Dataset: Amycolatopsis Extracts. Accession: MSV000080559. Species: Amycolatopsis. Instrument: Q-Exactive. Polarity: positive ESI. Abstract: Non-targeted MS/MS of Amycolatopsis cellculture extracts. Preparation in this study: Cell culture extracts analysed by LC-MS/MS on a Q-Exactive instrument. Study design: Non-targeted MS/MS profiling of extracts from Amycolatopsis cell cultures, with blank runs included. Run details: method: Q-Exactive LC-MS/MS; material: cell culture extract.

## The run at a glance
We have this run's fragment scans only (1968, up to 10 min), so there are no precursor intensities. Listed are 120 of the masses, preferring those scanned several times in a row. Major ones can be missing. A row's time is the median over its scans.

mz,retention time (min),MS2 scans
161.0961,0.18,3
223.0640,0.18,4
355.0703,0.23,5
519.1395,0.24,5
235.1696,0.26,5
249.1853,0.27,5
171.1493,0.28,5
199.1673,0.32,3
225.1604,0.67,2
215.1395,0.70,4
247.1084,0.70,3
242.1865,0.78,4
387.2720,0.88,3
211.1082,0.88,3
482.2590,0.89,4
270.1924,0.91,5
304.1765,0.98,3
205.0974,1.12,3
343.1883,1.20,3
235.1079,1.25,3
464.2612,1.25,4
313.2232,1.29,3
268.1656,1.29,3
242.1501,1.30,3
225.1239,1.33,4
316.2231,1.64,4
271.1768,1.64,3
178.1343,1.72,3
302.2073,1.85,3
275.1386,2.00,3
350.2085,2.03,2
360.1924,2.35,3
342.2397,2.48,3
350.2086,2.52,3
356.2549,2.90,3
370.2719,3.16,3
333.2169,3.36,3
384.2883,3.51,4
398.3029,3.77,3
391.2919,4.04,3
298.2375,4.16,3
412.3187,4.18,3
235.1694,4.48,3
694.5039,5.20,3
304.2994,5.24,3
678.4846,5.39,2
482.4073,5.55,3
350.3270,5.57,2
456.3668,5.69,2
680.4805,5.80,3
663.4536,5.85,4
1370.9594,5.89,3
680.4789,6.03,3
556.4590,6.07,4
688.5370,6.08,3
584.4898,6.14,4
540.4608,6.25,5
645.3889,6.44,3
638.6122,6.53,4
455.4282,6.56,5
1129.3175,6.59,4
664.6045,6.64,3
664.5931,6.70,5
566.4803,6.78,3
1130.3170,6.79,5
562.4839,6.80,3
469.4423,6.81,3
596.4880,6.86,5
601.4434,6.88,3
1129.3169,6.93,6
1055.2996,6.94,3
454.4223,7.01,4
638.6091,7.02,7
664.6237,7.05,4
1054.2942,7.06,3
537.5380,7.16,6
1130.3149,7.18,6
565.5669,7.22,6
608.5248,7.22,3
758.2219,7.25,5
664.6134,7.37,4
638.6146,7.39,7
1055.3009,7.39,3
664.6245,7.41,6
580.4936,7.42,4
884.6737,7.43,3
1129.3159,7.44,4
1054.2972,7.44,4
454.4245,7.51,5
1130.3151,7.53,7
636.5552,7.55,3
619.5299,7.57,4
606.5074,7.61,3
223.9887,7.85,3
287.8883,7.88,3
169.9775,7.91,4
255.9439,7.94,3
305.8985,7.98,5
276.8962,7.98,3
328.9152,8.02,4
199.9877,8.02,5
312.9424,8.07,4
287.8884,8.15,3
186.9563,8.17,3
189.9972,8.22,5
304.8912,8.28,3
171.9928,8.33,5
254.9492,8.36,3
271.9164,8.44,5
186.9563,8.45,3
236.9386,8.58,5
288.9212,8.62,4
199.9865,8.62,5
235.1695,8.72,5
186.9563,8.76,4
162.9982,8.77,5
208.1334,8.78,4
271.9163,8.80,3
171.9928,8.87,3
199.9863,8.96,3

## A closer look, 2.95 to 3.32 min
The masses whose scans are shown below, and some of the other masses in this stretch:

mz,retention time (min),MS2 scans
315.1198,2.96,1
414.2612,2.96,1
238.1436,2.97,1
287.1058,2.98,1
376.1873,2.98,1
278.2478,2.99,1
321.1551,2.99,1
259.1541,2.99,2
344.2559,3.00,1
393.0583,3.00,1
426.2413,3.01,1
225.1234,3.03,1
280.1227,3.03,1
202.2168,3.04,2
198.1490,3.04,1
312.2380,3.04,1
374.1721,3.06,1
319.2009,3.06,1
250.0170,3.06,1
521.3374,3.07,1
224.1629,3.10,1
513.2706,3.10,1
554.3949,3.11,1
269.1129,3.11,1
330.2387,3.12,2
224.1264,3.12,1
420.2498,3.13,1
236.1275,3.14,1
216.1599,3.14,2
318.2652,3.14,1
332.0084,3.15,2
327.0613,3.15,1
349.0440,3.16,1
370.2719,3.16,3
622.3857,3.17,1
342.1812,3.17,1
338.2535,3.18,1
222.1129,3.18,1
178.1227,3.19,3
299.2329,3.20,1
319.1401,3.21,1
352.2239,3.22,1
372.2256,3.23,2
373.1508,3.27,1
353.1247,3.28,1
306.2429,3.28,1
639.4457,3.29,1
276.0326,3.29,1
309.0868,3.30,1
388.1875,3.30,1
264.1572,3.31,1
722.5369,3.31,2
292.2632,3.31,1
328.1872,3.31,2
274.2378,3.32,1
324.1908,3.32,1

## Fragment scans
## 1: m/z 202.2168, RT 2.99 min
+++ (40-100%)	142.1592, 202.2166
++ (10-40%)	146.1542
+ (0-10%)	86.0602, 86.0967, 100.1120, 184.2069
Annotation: Likely formula C12H27NO ([M+H]+, ion C12H28NO+).
Peak assignments: 202.2166: C12H28NO+ (precursor); 184.2069: C12H26N+ loss of H2O; 146.1542: C8H20NO+ loss of C4H8; 142.1592: C9H20N+ loss of C3H8O; 100.1120: C6H14N+; 86.0967: C5H12N+

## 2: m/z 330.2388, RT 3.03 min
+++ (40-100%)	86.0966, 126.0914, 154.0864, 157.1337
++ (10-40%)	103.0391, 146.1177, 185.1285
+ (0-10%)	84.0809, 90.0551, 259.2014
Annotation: Likely formula C16H31N3O4 ([M+H]+, ion C16H32N3O4+).
Peak assignments: 185.1285: C9H17N2O2+; 157.1337: C8H17N2O+; 154.0864: C8H12NO2+; 146.1177: C7H16NO2+; 126.0914: C7H12NO+; 103.0391: C4H7O3+; 86.0966: C5H12N+; 84.0809: C5H10N+

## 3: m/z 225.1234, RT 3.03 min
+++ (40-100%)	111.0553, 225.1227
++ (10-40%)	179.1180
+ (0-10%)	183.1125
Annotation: Likely formula C11H16N2O3 ([M+H]+, ion C11H17N2O3+).
Peak assignments: 225.1227: C11H17N2O3+ (precursor); 183.1125: C9H15N2O2+ loss of C2H2O; 179.1180: C10H15N2O+ loss of CH2O2; 111.0553: C5H7N2O+

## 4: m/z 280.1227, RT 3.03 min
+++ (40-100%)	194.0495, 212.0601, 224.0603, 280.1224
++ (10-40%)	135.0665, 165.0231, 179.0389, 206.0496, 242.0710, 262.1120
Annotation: Best ion formula, uncertain: C12H18N5OS+.
Peak assignments: 280.1224: C12H18N5OS+ (precursor); 262.1120: C12H16N5S+ loss of H2O; 224.0603: C8H10N5OS+ loss of C4H8; 212.0601: C7H10N5OS+ loss of C5H8; 206.0496: C8H8N5S+ loss of C4H10O; 194.0495: C7H8N5S+ loss of C5H10O; 179.0389: C7H7N4S+; 165.0231: C6H5N4S+; 135.0665: C6H7N4+

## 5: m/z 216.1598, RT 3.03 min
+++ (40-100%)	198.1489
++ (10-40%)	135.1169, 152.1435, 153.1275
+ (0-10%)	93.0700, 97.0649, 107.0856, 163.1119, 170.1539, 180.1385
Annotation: Likely formula C11H21NO3 ([M+H]+, ion C11H22NO3+).
Possible structures for C11H21NO3 [M+H]+ (probability): 11-amino-11-oxoundecanoic acid, NC(=O)CCCCCCCCCC(=O)O (in silico) (0.19); 11-amino-2-oxoundecanoic acid, NCCCCCCCCCC(=O)C(=O)O (0.03); something else (0.78)
Peak assignments: 198.1489: C11H20NO2+ loss of H2O; 180.1385: C11H18NO+ loss of 2 H2O; 170.1539: C10H20NO+ loss of CH2O2; 163.1119: C11H15O+ loss of 2 H2O + NH3; 153.1275: C10H17O+ loss of CH5NO2; 152.1435: C10H18N+ loss of CH2O2 + H2O; 135.1169: C10H15+; 107.0856: C8H11+; 97.0649: C6H9O+

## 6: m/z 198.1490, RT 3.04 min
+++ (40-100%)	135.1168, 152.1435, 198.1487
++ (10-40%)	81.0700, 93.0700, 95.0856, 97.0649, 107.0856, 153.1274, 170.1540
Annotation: Ion formula C11H20NO2+; adduct and structure open.
Peak assignments: 198.1487: C11H20NO2+ (precursor); 170.1540: C10H20NO+ loss of CO; 153.1274: C10H17O+ loss of CH3NO; 152.1435: C10H18N+ loss of CH2O2; 135.1168: C10H15+ loss of CH5NO2; 107.0856: C8H11+ loss of C3H9NO2; 97.0649: C6H9O+; 95.0856: C7H11+; 93.0700: C7H9+; 81.0700: C6H9+

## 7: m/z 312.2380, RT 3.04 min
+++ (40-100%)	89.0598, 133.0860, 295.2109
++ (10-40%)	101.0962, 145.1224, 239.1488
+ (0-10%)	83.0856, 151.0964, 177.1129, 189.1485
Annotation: Likely 2-[2-[2-[2-(2-butoxyethoxy)ethoxy]ethoxy]ethoxy]ethanol, CCCCOCCOCCOCCOCCOCCO (C14H30O6, [M+NH4]+).
Possible structures for C14H30O6 [M+NH4]+ (probability): 2-[2-[2-[2-(2-butoxyethoxy)ethoxy]ethoxy]ethoxy]ethanol, CCCCOCCOCCOCCOCCOCCO (0.72); something else (0.28)
Peak assignments: 295.2109: C14H31O6+ loss of NH3; 239.1488: C10H23O6+ loss of C4H11N; 145.1224: C8H17O2+; 133.0860: C6H13O3+; 101.0962: C6H13O+; 89.0598: C4H9O2+; 83.0856: C6H11+

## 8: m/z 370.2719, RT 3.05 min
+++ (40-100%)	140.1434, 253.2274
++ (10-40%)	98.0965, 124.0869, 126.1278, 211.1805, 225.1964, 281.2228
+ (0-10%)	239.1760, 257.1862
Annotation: Best ion formula, uncertain: C19H36N3O4+. This scan alone may not settle the call.
Peak assignments: 281.2228: C16H29N2O2+ loss of C3H7NO2; 257.1862: C13H25N2O3+; 253.2274: C15H29N2O+; 239.1760: C13H23N2O2+; 225.1964: C13H25N2O+; 211.1805: C12H23N2O+; 140.1434: C9H18N+; 126.1278: C8H16N+; 124.0869: C6H10N3+; 98.0965: C6H12N+

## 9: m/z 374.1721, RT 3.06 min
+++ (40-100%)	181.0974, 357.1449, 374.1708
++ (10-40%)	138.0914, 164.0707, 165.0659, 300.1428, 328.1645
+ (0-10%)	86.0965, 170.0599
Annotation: Ion formula C19H24N3O5+; adduct and structure open.
Peak assignments: 374.1708: C19H24N3O5+ (precursor); 357.1449: C19H21N2O5+ loss of NH3; 328.1645: C18H22N3O3+ loss of CH2O2; 181.0974: C9H13N2O2+; 170.0599: C11H8NO+; 165.0659: C8H9N2O2+; 164.0707: C9H10NO2+; 138.0914: C8H12NO+; 86.0965: C5H12N+

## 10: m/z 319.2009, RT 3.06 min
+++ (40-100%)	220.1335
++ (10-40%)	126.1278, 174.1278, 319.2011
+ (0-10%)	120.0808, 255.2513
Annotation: Best ion formula, uncertain: C18H27N2O3+.
Peak assignments: 319.2011: C18H27N2O3+ (precursor); 220.1335: C13H18NO2+ loss of C5H9NO; 174.1278: C12H16N+; 126.1278: C8H16N+; 120.0808: C8H10N+

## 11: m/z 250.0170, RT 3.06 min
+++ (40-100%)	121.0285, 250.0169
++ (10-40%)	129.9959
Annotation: Likely formula C11H7NO4S ([M+H]+, ion C11H8NO4S+).
Peak assignments: 250.0169: C11H8NO4S+ (precursor); 129.9959: C4H4NO2S+; 121.0285: C7H5O2+

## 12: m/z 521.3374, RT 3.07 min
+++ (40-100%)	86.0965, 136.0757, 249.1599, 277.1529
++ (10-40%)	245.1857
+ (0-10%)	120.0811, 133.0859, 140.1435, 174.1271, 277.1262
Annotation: By mass alone: 120.0811 C8H10N+, 86.0965 C5H12N+. No confident formula. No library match.

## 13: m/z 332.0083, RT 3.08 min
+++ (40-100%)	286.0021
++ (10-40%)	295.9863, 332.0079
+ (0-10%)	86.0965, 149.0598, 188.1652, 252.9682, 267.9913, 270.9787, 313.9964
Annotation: Best ion formula, uncertain: C12H14NO4S3+.
Peak assignments: 332.0079: C12H14NO4S3+ (precursor); 295.9863: C12H10NO2S3+ loss of 2 H2O; 286.0021: C11H12NO2S3+ loss of CH2O2; 267.9913: C11H10NOS3+ loss of CH2O2 + H2O; 149.0598: C9H9O2+

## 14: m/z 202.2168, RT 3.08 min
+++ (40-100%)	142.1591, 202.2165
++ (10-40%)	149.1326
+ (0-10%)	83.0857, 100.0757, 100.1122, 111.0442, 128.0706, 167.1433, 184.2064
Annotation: Likely formula C12H27NO ([M+H]+, ion C12H28NO+).
Peak assignments: 202.2165: C12H28NO+ (precursor); 184.2064: C12H26N+ loss of H2O; 142.1591: C9H20N+ loss of C3H8O; 100.1122: C6H14N+; 83.0857: C6H11+

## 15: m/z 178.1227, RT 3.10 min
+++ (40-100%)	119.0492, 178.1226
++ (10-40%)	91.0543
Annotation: Ion formula C11H16NO+; adduct and structure open.
Possible structures for C11H16NO [M]+ (probability): trimethyl(phenacyl)azanium, C[N+](C)(C)CC(=O)c1ccccc1 (0.28); (2-formylphenyl)methyl-trimethylazanium, C[N+](C)(C)Cc1ccccc1C=O (0.18); [(E)-2-(4-hydroxyphenyl)ethenyl]-trimethylazanium, C[N+](C)(C)C=Cc1ccc(O)cc1 (0.13); trimethyl-(4-methylbenzoyl)azanium, Cc1ccc(C(=O)[N+](C)(C)C)cc1 (0.05); something else (0.36)
Peak assignments: 178.1226: C11H16NO+ (precursor); 119.0492: C8H7O+ loss of C3H9N; 91.0543: C7H7+ loss of C4H9NO

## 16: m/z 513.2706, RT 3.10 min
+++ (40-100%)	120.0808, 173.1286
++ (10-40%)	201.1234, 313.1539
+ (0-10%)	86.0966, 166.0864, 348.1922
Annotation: Likely formula C27H36N4O6 ([M+H]+, ion C27H37N4O6+).
Possible structures for C27H36N4O6 [M+H]+ (probability): CC(C)CC(NC(=O)C(N)CO)C(=O)NC(Cc1ccccc1)C(=O)NC(Cc1ccccc1)C(=O)O (in silico) (0.08); CCC(C)C(NC(=O)C(N)CO)C(=O)NC(Cc1ccccc1)C(=O)NC(Cc1ccccc1)C(=O)O (in silico) (0.04); something else (0.88)
Peak assignments: 313.1539: C18H21N2O3+; 201.1234: C9H17N2O3+; 173.1286: C8H17N2O2+; 166.0864: C9H12NO2+; 120.0808: C8H10N+; 86.0966: C5H12N+

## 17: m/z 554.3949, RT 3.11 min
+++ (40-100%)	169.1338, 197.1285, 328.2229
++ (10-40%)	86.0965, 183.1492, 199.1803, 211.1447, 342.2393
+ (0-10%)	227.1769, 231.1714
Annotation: Likely formula C28H51N5O6 ([M+H]+, ion C28H52N5O6+). Likely class: Polypeptides.
Peak assignments: 342.2393: C17H32N3O4+; 328.2229: C16H30N3O4+; 231.1714: C11H23N2O3+; 211.1447: C11H19N2O2+; 199.1803: C11H23N2O+; 197.1285: C10H17N2O2+; 183.1492: C10H19N2O+; 169.1338: C9H17N2O+; 86.0965: C5H12N+

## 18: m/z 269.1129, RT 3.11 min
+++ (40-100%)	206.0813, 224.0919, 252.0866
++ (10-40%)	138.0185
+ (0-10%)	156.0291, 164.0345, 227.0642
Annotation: Likely formula C12H16N2O5 ([M+H]+, ion C12H17N2O5+).
Peak assignments: 252.0866: C12H14NO5+ loss of NH3; 224.0919: C11H14NO4+ loss of CH3NO; 206.0813: C11H12NO3+ loss of CH5NO2; 164.0345: C8H6NO3+; 156.0291: C6H6NO4+; 138.0185: C6H4NO3+

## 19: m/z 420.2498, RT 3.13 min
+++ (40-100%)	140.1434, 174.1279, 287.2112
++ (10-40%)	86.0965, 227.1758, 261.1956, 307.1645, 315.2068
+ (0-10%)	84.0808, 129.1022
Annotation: Ranked ion formulas (unconfirmed): C22H34N3O5+ 0.50. The first would be C22H33N3O5 as [M+H]+. Assuming C22H34N3O5+: peaks explained: 315.2068 C19H27N2O2+, 307.1645 C16H23N2O4+, 287.2112 C18H27N2O+, 261.1956 C16H25N2O+, 227.1758 C12H23N2O2+, 174.1279 C12H16N+, 140.1434 C9H18N+, 129.1022 C6H13N2O+, 86.0965 C5H12N+, 84.0808 C5H10N+. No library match.

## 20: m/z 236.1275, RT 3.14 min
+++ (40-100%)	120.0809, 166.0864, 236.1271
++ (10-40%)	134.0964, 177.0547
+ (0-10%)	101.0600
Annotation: Likely formula C13H17NO3 ([M+H]+, ion C13H18NO3+).
Possible structures for C13H17NO3 [M+H]+ (probability): Phe-C4:0, CCCC(=O)NC(Cc1ccccc1)C(=O)O (0.12); something else (0.88)
Peak assignments: 236.1271: C13H18NO3+ (precursor); 177.0547: C10H9O3+ loss of C3H9N; 166.0864: C9H12NO2+ loss of C4H6O; 134.0964: C9H12N+; 120.0809: C8H10N+; 101.0600: C5H9O2+

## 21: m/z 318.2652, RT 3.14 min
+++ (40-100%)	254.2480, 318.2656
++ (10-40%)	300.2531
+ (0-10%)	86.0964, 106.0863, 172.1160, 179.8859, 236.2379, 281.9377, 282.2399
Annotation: Best ion formula, uncertain: C17H36NO4+. This scan alone may not settle the call.
Peak assignments: 318.2656: C17H36NO4+ (precursor); 300.2531: C17H34NO3+ loss of H2O; 254.2480: C16H32NO+ loss of CH2O2 + H2O; 236.2379: C16H30N+

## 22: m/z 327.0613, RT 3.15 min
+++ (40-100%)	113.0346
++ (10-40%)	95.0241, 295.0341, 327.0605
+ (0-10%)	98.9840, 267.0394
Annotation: Precursor loses CH4O to 295.0341. Ranked ion formulas (unconfirmed): C16H11N2O6+ 0.82. The first would be C16H10N2O6 as [M+H]+. Assuming C16H11N2O6+: peaks explained: 113.0346 C4H5N2O2+, 95.0241 C4H3N2O+. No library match.

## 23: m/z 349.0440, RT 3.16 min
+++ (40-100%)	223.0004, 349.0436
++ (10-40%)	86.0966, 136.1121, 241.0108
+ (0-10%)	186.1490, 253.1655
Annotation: By mass alone: 136.1121 C9H14N+, 86.0966 C5H12N+. Ranked ion formulas (unconfirmed): C12H14ClN2O8+ 0.27; C11H14N2O9P+ 0.19; C13H14KN2O7+ 0.10. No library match.

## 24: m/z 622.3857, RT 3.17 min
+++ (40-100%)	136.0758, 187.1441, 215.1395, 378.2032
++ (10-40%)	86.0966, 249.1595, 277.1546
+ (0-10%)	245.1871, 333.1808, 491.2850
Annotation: By mass alone: 136.0758 C8H10NO+, 86.0966 C5H12N+. Ranked ion formulas (unconfirmed): C36H52N3O6+ 0.25. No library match.

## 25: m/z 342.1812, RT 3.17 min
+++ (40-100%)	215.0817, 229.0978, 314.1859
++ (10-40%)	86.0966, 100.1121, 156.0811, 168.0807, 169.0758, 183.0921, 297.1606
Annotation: Likely formula C19H23N3O3 ([M+H]+, ion C19H24N3O3+).
Peak assignments: 314.1859: C18H24N3O2+ loss of CO; 297.1606: C18H21N2O2+ loss of CH3NO; 229.0978: C13H13N2O2+; 215.0817: C12H11N2O2+; 183.0921: C12H11N2+; 169.0758: C11H9N2+; 168.0807: C12H10N+; 156.0811: C11H10N+; 100.1121: C6H14N+; 86.0966: C5H12N+

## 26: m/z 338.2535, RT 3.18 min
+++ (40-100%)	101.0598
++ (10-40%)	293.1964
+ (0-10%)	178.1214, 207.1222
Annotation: Best ion formula, uncertain: C16H36NO6+.
Peak assignments: 293.1964: C14H29O6+ loss of C2H7N; 207.1222: C9H19O5+; 101.0598: C5H9O2+

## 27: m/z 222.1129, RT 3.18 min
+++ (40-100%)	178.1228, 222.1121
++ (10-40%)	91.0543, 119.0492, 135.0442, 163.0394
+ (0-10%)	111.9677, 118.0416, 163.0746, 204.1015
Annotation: Ion formula C12H16NO3+; adduct and structure open.
Peak assignments: 222.1121: C12H16NO3+ (precursor); 204.1015: C12H14NO2+ loss of H2O; 178.1228: C11H16NO+ loss of CO2; 163.0746: C10H11O2+ loss of C2H5NO; 163.0394: C9H7O3+ loss of C3H9N; 135.0442: C8H7O2+ loss of C4H9NO; 119.0492: C8H7O+; 91.0543: C7H7+

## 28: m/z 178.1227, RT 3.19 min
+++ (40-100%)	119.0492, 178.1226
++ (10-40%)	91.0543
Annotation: Ion formula C11H16NO+; adduct and structure open.
Peak assignments: 178.1226: C11H16NO+ (precursor); 119.0492: C8H7O+ loss of C3H9N; 91.0543: C7H7+ loss of C4H9NO

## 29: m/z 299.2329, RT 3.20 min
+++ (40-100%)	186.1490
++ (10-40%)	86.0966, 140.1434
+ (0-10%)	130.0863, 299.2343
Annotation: C16H31N2O3+ fits the precursor's mass; [M+H]+ of C16H30N2O3. Structure not assigned.
Peak assignments: 299.2343: C16H31N2O3+ (precursor); 186.1490: C10H20NO2+; 140.1434: C9H18N+; 86.0966: C5H12N+

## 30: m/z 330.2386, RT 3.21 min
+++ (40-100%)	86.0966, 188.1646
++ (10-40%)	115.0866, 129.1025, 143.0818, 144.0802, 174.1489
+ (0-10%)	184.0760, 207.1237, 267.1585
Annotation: Likely formula C16H31N3O4 ([M+H]+, ion C16H32N3O4+). Likely class: Polypeptides.
Peak assignments: 188.1646: C10H22NO2+; 174.1489: C9H20NO2+; 144.0802: C10H10N+; 143.0818: C6H11N2O2+; 129.1025: C6H13N2O+; 115.0866: C5H11N2O+; 86.0966: C5H12N+

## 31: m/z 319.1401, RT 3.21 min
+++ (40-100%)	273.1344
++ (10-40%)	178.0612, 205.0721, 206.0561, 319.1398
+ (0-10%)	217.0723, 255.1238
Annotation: Likely formula C15H18N4O4 ([M+H]+, ion C15H19N4O4+). Likely class: Carboxylic acids and derivatives.
Possible structures for C15H18N4O4 [M+H]+ (probability): CCC(C)C(NC(=O)c1ccc2nc(C)[nH]c(=O)c2n1)C(=O)O (in silico) (0.15); something else (0.85)
Peak assignments: 319.1398: C15H19N4O4+ (precursor); 273.1344: C14H17N4O2+ loss of CH2O2; 255.1238: C14H15N4O+ loss of CH2O2 + H2O; 217.0723: C10H9N4O2+; 206.0561: C9H8N3O3+; 205.0721: C9H9N4O2+; 178.0612: C8H8N3O2+

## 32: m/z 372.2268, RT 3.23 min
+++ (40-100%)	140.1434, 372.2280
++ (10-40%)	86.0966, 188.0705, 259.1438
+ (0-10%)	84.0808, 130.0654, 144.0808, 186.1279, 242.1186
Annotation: Likely formula C21H29N3O3 ([M+H]+, ion C21H30N3O3+).
Peak assignments: 372.2280: C21H30N3O3+ (precursor); 259.1438: C15H19N2O2+; 242.1186: C15H16NO2+; 188.0705: C11H10NO2+; 186.1279: C13H16N+; 144.0808: C10H10N+; 140.1434: C9H18N+; 130.0654: C9H8N+; 86.0966: C5H12N+; 84.0808: C5H10N+

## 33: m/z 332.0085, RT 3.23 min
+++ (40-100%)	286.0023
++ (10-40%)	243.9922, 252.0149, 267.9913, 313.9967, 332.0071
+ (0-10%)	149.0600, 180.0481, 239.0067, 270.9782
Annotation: Likely formula C12H13NO4S3 ([M+H]+, ion C12H14NO4S3+).
Peak assignments: 332.0071: C12H14NO4S3+ (precursor); 313.9967: C12H12NO3S3+ loss of H2O; 286.0023: C11H12NO2S3+ loss of CH2O2; 267.9913: C11H10NOS3+ loss of CH2O2 + H2O; 252.0149: C11H10NO2S2+ loss of CH4O2S; 243.9922: C9H10NOS3+ loss of C3H4O3; 180.0481: C9H10NOS+; 149.0600: C9H9O2+

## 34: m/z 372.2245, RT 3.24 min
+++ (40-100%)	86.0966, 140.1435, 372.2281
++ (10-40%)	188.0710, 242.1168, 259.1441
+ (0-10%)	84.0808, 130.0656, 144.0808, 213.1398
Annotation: By mass alone: 144.0808 C10H10N+, 140.1435 C9H18N+, 130.0656 C9H8N+, 86.0966 C5H12N+, 84.0808 C5H10N+. No confident formula. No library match.

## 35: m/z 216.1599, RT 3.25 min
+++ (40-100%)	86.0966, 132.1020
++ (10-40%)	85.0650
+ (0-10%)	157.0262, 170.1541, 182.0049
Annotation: Likely formula C11H21NO3 ([M+H]+, ion C11H22NO3+).
Possible structures for C11H21NO3 [M+H]+ (probability): 4-methyl-2-(3-methylbutanoylamino)pentanoic acid, CC(C)CC(=O)NC(CC(C)C)C(=O)O (in silico) (0.05); 4-methyl-2-(2-methylbutanoylamino)pentanoic acid, CCC(C)C(=O)NC(CC(C)C)C(=O)O (0.05); something else (0.90)
Peak assignments: 170.1541: C10H20NO+ loss of CH2O2; 132.1020: C6H14NO2+ loss of C5H8O; 86.0966: C5H12N+; 85.0650: C5H9O+

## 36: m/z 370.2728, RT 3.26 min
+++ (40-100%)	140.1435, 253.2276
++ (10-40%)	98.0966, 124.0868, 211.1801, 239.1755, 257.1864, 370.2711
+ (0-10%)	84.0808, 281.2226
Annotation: By mass alone: 140.1435 C9H18N+, 124.0868 C6H10N3+, 98.0966 C6H12N+, 84.0808 C5H10N+. No confident formula. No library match.

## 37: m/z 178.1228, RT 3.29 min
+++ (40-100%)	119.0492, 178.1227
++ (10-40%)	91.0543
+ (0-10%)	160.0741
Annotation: Ion formula C11H16NO+; adduct and structure open.
Possible structures for C11H16NO [M]+ (probability): trimethyl(phenacyl)azanium, C[N+](C)(C)CC(=O)c1ccccc1 (0.15); (2-formylphenyl)methyl-trimethylazanium, C[N+](C)(C)Cc1ccccc1C=O (0.05); something else (0.80)
Peak assignments: 178.1227: C11H16NO+ (precursor); 119.0492: C8H7O+ loss of C3H9N; 91.0543: C7H7+ loss of C4H9NO

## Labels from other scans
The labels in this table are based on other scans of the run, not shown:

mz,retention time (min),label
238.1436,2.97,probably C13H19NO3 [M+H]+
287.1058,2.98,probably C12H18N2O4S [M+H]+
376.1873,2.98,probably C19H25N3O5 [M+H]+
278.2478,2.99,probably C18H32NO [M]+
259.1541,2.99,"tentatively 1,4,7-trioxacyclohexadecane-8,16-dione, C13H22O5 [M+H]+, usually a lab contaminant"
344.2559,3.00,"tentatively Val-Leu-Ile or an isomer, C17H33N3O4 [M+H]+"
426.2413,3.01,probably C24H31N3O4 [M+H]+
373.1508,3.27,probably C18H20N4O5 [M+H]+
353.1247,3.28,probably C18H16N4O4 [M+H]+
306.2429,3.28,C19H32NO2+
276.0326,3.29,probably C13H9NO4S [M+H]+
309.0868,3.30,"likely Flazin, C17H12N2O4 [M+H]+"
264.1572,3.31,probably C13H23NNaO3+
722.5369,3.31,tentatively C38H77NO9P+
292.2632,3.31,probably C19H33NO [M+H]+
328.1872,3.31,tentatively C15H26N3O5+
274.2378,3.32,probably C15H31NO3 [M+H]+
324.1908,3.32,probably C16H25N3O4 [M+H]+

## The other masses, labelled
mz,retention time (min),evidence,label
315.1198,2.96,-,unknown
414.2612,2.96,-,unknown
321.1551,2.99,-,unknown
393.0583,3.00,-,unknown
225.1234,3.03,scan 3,probably C11H16N2O3 [M+H]+
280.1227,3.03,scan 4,tentatively C12H18N5OS+
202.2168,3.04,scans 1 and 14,probably C12H27NO [M+H]+
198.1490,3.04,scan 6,C11H20NO2+
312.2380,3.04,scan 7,"likely 2-[2-[2-[2-(2-butoxyethoxy)ethoxy]ethoxy]ethoxy]ethanol, C14H30O6 [M+NH4]+, usually a lab contaminant"
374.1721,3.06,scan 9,C19H24N3O5+
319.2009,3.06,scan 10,tentatively C18H27N2O3+
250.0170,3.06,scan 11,probably C11H7NO4S [M+H]+
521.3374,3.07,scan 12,unknown
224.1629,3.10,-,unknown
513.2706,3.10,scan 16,probably C27H36N4O6 [M+H]+
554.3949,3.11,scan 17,probably C28H51N5O6 [M+H]+
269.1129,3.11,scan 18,probably C12H16N2O5 [M+H]+
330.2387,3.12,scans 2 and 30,probably C16H31N3O4 [M+H]+
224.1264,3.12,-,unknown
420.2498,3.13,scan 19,unknown
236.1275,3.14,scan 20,probably C13H17NO3 [M+H]+
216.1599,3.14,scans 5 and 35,probably C11H21NO3 [M+H]+
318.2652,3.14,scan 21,tentatively C17H36NO4+
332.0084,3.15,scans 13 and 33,probably C12H13NO4S3 [M+H]+
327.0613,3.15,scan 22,unknown
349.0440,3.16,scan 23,unknown
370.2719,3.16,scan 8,tentatively C19H36N3O4+
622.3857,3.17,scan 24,unknown
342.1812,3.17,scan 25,probably C19H23N3O3 [M+H]+
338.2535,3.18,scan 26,tentatively C16H36NO6+
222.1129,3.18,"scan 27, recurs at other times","C12H16NO3+ (perhaps background, or a peak's tail)"
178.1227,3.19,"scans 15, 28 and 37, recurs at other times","C11H16NO+ (perhaps background, or a peak's tail)"
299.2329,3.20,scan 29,probably C16H30N2O3 [M+H]+
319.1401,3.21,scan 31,probably C15H18N4O4 [M+H]+
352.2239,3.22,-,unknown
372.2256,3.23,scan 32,probably C21H29N3O3 [M+H]+
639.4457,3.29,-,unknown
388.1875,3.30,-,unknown